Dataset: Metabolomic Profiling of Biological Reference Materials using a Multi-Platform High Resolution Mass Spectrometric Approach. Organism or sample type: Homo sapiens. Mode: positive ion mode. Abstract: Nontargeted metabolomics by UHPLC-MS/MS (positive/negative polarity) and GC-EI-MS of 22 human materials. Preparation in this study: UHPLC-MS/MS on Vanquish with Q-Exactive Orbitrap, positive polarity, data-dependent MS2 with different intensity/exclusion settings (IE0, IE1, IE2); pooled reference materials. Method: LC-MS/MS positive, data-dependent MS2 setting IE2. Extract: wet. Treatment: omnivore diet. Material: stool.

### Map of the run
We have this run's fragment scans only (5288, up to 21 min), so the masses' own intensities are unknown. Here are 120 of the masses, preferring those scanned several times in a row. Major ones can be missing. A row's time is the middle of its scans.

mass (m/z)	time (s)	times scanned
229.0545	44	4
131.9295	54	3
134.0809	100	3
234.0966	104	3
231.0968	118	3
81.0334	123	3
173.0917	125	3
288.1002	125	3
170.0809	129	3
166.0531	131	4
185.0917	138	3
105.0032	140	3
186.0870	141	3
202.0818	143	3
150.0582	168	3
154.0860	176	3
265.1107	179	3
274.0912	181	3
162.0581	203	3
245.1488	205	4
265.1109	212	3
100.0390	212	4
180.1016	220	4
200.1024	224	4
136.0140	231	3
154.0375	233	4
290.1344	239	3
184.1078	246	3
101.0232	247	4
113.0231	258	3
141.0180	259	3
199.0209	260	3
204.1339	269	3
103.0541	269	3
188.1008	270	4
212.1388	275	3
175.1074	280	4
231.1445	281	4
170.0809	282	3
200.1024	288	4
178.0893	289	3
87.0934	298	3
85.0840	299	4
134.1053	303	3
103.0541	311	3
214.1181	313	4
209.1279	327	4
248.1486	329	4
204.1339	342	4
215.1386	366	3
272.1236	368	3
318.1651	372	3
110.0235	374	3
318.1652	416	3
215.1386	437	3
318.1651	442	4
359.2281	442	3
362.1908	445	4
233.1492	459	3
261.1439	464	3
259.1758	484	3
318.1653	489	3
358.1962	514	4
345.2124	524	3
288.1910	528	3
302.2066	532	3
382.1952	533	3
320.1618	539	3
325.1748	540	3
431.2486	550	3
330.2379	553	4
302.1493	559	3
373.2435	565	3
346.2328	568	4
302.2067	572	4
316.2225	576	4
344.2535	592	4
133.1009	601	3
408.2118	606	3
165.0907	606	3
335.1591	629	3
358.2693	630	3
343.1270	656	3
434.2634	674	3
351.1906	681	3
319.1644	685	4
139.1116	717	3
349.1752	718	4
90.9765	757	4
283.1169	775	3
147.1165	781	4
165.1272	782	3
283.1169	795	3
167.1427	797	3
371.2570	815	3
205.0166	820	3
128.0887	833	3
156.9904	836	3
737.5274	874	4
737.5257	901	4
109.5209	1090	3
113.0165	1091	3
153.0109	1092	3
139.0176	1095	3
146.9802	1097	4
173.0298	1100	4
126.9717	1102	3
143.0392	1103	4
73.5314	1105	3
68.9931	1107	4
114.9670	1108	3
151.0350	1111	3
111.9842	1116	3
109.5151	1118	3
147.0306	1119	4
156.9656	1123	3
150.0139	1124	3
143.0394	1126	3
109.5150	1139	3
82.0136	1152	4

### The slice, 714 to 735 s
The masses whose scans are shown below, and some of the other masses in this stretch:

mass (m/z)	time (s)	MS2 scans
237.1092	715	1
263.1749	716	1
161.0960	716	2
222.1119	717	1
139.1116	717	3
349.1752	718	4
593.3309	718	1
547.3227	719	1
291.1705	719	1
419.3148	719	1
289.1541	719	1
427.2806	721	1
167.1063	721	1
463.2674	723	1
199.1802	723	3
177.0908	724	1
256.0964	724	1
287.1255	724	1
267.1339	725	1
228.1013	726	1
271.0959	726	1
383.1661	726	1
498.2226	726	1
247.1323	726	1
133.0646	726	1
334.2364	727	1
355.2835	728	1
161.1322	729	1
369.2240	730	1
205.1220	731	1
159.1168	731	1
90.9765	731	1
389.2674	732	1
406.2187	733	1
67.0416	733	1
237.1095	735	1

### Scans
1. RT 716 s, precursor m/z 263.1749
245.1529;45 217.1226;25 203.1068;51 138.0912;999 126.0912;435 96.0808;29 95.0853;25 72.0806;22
Composition C15H23N2O2+; not identified further.
Peaks: 126.0912 C7H12NO+; 138.0912 C8H12NO+; 203.1068 C13H15O2+

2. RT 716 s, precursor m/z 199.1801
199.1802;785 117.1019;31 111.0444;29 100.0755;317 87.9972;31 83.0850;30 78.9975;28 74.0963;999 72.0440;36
C11H23N2O+; most likely C11H22N2O as [M+H]+. No structure assigned.
Structure candidates for C11H22N2O [M+H]+, most likely first: 20% 3-cyclohexyl-1,1-diethylurea, CCN(CC)C(=O)NC1CCCCC1; 80% not listed
Peaks: 74.0963 C4H12N+; 100.0755 C5H10NO+; 199.1802 C11H23N2O+ (precursor)

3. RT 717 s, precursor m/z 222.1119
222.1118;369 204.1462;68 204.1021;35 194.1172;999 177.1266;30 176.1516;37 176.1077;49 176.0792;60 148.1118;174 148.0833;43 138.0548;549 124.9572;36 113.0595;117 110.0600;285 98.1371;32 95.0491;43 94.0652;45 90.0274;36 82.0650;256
C12H16NO3+; most likely C12H15NO3 as [M+H]+. No structure assigned. A better scan would help confirm this.
Structure candidates for C12H15NO3 [M+H]+, most likely first: 37% CCC(C)C1C(=O)OCc2ccc(C=O)n21; 3% Cc1ccc(C=O)n1C1C(=O)OC(C)C1C (in silico); 60% not listed
Peaks: 82.0650 C5H8N+; 94.0652 C6H8N+; 95.0491 C6H7O+; 110.0600 C6H8NO+; 113.0595 C6H9O2+; 138.0548 C7H8NO2+; 148.1118 C10H14N+; 176.1077 C11H14NO+; 194.1172 C11H16NO2+; 222.1118 C12H16NO3+ (precursor)

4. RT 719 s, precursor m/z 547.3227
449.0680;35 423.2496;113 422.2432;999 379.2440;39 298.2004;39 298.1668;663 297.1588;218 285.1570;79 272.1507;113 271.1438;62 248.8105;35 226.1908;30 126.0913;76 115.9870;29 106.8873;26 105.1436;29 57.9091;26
Small ions: 126.0913 C7H12NO+.

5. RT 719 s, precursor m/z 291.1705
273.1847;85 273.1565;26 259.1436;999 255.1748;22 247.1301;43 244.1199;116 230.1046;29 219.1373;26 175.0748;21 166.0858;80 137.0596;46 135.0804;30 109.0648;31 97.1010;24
Ion formula probably C16H23N2O3+.
Peaks: 137.0596 C8H9O2+; 166.0858 C9H12NO2+; 244.1199 C14H16N2O2+•; 259.1436 C15H19N2O2+

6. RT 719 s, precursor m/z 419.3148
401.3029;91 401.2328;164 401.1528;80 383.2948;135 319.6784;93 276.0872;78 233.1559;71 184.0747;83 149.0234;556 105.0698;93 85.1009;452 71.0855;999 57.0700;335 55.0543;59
Composition C26H43O4+; not identified further.
Peaks: 55.0543 C4H7+; 57.0700 C4H9+; 71.0855 C5H11+; 85.1009 C6H13+; 105.0698 C8H9+; 149.0234 C8H5O3+; 383.2948 C26H39O2+

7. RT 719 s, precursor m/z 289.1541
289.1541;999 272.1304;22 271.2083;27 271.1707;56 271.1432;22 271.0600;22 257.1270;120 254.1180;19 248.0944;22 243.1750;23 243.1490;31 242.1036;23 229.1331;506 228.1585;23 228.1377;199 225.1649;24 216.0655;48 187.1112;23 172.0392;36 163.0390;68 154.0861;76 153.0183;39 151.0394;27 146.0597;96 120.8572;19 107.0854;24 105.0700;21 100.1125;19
C16H21N2O3+; most likely C16H20N2O3 as [M+H]+. No structure assigned.
Peaks: 105.0700 C8H9+; 107.0854 C8H11+; 146.0597 C9H8NO+; 151.0394 C8H7O3+; 154.0861 C8H12NO2+; 163.0390 C9H7O3+; 172.0392 C10H6NO2+; 187.1112 C13H15O+; 216.0655 C12H10NO3+; 228.1377 C15H18NO+; 229.1331 C14H17N2O+; 243.1490 C15H19N2O+; 257.1270 C15H17N2O2+; 271.1432 C16H19N2O2+; 289.1541 C16H21N2O3+ (precursor)

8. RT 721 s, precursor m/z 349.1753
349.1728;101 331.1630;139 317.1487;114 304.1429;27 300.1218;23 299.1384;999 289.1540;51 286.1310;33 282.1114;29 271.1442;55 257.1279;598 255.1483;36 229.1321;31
C18H25N2O5+; most likely C18H24N2O5 as [M+H]+. No structure assigned.
Peaks: 257.1279 C15H17N2O2+; 271.1442 C16H19N2O2+; 289.1540 C16H21N2O3+; 299.1384 C17H19N2O3+; 317.1487 C17H21N2O4+; 349.1728 C18H25N2O5+ (precursor)

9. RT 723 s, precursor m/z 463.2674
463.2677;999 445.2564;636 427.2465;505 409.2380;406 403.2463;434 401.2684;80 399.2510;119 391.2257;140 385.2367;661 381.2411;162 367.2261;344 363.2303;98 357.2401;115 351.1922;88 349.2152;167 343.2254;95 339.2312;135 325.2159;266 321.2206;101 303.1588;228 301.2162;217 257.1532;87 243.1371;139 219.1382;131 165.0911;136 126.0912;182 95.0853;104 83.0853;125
Ion formula probably C26H39O7+.
Peaks: 83.0853 C6H11+; 95.0853 C7H11+; 165.0911 C10H13O2+; 219.1382 C14H19O2+; 243.1371 C16H19O2+; 257.1532 C17H21O2+; 301.2162 C20H29O2+; 303.1588 C18H23O4+; 321.2206 C23H29O+; 325.2159 C22H29O2+; 339.2312 C23H31O2+; 343.2254 C22H31O3+; 349.2152 C24H29O2+; 363.2303 C25H31O2+; 367.2261 C24H31O3+; 381.2411 C25H33O3+; 385.2367 C24H33O4+; 391.2257 C26H31O3+; 399.2510 C25H35O4+; 401.2684 C25H37O4+; 403.2463 C24H35O5+; 409.2380 C26H33O4+; 427.2465 C26H35O5+; 445.2564 C26H37O6+; 463.2677 C26H39O7+ (precursor)

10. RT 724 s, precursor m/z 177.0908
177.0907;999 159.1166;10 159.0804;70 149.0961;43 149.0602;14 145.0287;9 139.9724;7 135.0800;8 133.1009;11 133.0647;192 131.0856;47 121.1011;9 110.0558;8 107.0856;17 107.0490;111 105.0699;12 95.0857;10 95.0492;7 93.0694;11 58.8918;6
Composition C11H13O2+; not identified further.
Structure candidates for C11H14O3 [M+H-H2O]+, most likely first: 13% 5-(4-hydroxyphenyl) valeric acid, O=C(O)CCCCc1ccc(O)cc1; 12% 5-(3-hydroxyphenyl)pentanoic Acid, O=C(O)CCCCc1cccc(O)c1; 75% not listed
Peaks: 93.0694 C7H9+; 95.0857 C7H11+; 105.0699 C8H9+; 107.0490 C7H7O+; 107.0856 C8H11+; 121.1011 C9H13+; 131.0856 C10H11+; 133.0647 C9H9O+; 133.1009 C10H13+; 135.0800 C9H11O+; 149.0602 C9H9O2+; 149.0961 C10H13O+; 159.0804 C11H11O+; 177.0907 C11H13O2+ (precursor)

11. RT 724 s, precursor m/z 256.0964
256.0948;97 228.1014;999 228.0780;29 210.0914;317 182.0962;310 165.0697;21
C15H14NO3+; most likely C15H13NO3 as [M+H]+. No structure assigned.
Structure candidates for C15H13NO3 [M+H]+, most likely first: 31% O=Cc1ccc2n1C(Cc1ccccc1)C(=O)OC2; 69% not listed
Peaks: 182.0962 C13H12N+; 210.0914 C14H12NO+; 228.1014 C14H14NO2+; 256.0948 C15H14NO3+ (precursor)

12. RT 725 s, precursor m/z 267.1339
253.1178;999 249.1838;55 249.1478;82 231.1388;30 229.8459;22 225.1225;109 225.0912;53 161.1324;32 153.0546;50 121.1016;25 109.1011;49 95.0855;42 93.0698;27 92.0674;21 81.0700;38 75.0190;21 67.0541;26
Ion formula probably C13H19N2O4+.
Peaks: 95.0855 C7H11+; 109.1011 C8H13+; 153.0546 C8H9O3+; 225.1225 C11H17N2O3+; 253.1178 C12H17N2O4+

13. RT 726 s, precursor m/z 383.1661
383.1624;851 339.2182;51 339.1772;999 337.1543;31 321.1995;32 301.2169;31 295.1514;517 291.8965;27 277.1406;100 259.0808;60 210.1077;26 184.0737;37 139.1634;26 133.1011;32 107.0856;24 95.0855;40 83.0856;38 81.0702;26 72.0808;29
Losses from the precursor: CO2 to 339.1772. Formula candidates: C17H28NaO8+ 0.12.

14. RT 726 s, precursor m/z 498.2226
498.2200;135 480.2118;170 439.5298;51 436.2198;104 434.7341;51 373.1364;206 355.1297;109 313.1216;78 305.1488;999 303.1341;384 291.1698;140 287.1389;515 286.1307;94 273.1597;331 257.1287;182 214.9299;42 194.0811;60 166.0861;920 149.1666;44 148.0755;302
Ion formula probably C26H32N3O7+.
Peaks: 148.0755 C9H10NO+; 166.0861 C9H12NO2+; 194.0811 C10H12NO3+; 257.1287 C15H17N2O2+; 273.1597 C16H21N2O2+; 287.1389 C16H19N2O3+; 291.1698 C16H23N2O3+; 303.1341 C16H19N2O4+; 305.1488 C16H21N2O4+; 480.2118 C26H30N3O6+; 498.2200 C26H32N3O7+ (precursor)

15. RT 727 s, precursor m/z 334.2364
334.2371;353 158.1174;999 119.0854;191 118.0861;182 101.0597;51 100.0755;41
Composition C20H32NO3+; not identified further.
Peaks: 100.0755 C5H10NO+; 101.0597 C5H9O2+; 118.0861 C5H12NO2+; 119.0854 C9H11+; 158.1174 C8H16NO2+; 334.2371 C20H32NO3+ (precursor)

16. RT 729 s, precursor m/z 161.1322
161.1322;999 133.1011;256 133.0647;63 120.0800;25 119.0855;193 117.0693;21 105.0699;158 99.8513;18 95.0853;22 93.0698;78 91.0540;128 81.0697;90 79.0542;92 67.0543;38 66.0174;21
Composition C12H17+; not identified further.
Peaks: 67.0543 C5H7+; 79.0542 C6H7+; 81.0697 C6H9+; 91.0540 C7H7+; 93.0698 C7H9+; 95.0853 C7H11+; 105.0699 C8H9+; 117.0693 C9H9+; 119.0855 C9H11+; 133.1011 C10H13+; 161.1322 C12H17+ (precursor)

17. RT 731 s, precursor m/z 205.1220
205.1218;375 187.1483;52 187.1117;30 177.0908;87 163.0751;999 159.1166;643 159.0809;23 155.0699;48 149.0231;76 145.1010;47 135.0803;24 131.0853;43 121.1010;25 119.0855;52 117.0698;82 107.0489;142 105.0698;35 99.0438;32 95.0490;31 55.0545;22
Tentatively 2-Hydroxyibuprofen, CC(C(=O)O)c1ccc(CC(C)(C)O)cc1 (C13H18O3, [M+H-H2O]+).
Structure candidates for C13H18O3 [M+H-H2O]+, most likely first: 58% 2-Hydroxyibuprofen, CC(C(=O)O)c1ccc(CC(C)(C)O)cc1; 3% 1-Hydroxyibuprofen, CC(C(=O)O)c1ccc(C(O)C(C)C)cc1; 39% not listed
Peaks: 107.0489 C7H7O+; 117.0698 C9H9+; 119.0855 C9H11+; 131.0853 C10H11+; 145.1010 C11H13+; 159.1166 C12H15+; 163.0751 C10H11O2+; 177.0908 C11H13O2+; 205.1218 C13H17O2+ (precursor)

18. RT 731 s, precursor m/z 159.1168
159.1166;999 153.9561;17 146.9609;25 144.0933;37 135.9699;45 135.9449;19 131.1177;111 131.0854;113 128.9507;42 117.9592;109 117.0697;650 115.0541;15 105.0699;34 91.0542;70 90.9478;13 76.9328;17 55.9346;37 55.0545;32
Composition C12H15+; not identified further. May be an in-source fragment.
Peaks: 55.0545 C4H7+; 91.0542 C7H7+; 105.0699 C8H9+; 117.0697 C9H9+; 131.0854 C10H11+; 159.1166 C12H15+ (precursor)

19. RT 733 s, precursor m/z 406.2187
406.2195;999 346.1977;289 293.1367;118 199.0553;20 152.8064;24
Composition C20H33NNaO6+; not identified further.
Peaks: 346.1977 C18H29NNaO4+; 406.2195 C20H33NNaO6+ (precursor)

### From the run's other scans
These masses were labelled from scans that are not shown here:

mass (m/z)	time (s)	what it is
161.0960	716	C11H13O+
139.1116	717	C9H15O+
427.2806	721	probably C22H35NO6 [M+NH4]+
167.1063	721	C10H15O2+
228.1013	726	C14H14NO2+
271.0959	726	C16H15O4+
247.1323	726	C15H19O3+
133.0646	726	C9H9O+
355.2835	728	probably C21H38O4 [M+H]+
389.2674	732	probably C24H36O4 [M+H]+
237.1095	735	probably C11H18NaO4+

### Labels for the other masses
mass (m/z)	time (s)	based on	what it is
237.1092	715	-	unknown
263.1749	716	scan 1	C15H23N2O2+
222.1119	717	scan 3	probably C12H15NO3 [M+H]+
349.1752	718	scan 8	probably C18H24N2O5 [M+H]+
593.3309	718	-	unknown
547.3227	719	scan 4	unknown
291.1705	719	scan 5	tentatively C16H23N2O3+
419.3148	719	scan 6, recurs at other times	C26H43O4+ (perhaps background, or a peak's tail)
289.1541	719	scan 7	probably C16H20N2O3 [M+H]+
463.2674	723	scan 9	tentatively C26H39O7+
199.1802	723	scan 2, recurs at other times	probably C11H22N2O [M+H]+ (perhaps background, or a peak's tail)
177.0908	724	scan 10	C11H13O2+
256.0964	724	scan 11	probably C15H13NO3 [M+H]+
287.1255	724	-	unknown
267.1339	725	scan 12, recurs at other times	tentatively C13H19N2O4+ (perhaps background, or a peak's tail)
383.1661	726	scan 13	unknown
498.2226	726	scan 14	tentatively C26H32N3O7+
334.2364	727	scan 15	C20H32NO3+
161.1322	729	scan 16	C12H17+
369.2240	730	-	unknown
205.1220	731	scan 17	tentatively 2-Hydroxyibuprofen, C13H18O3 [M+H-H2O]+
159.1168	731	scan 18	C12H15+
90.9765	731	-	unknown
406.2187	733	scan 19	C20H33NNaO6+
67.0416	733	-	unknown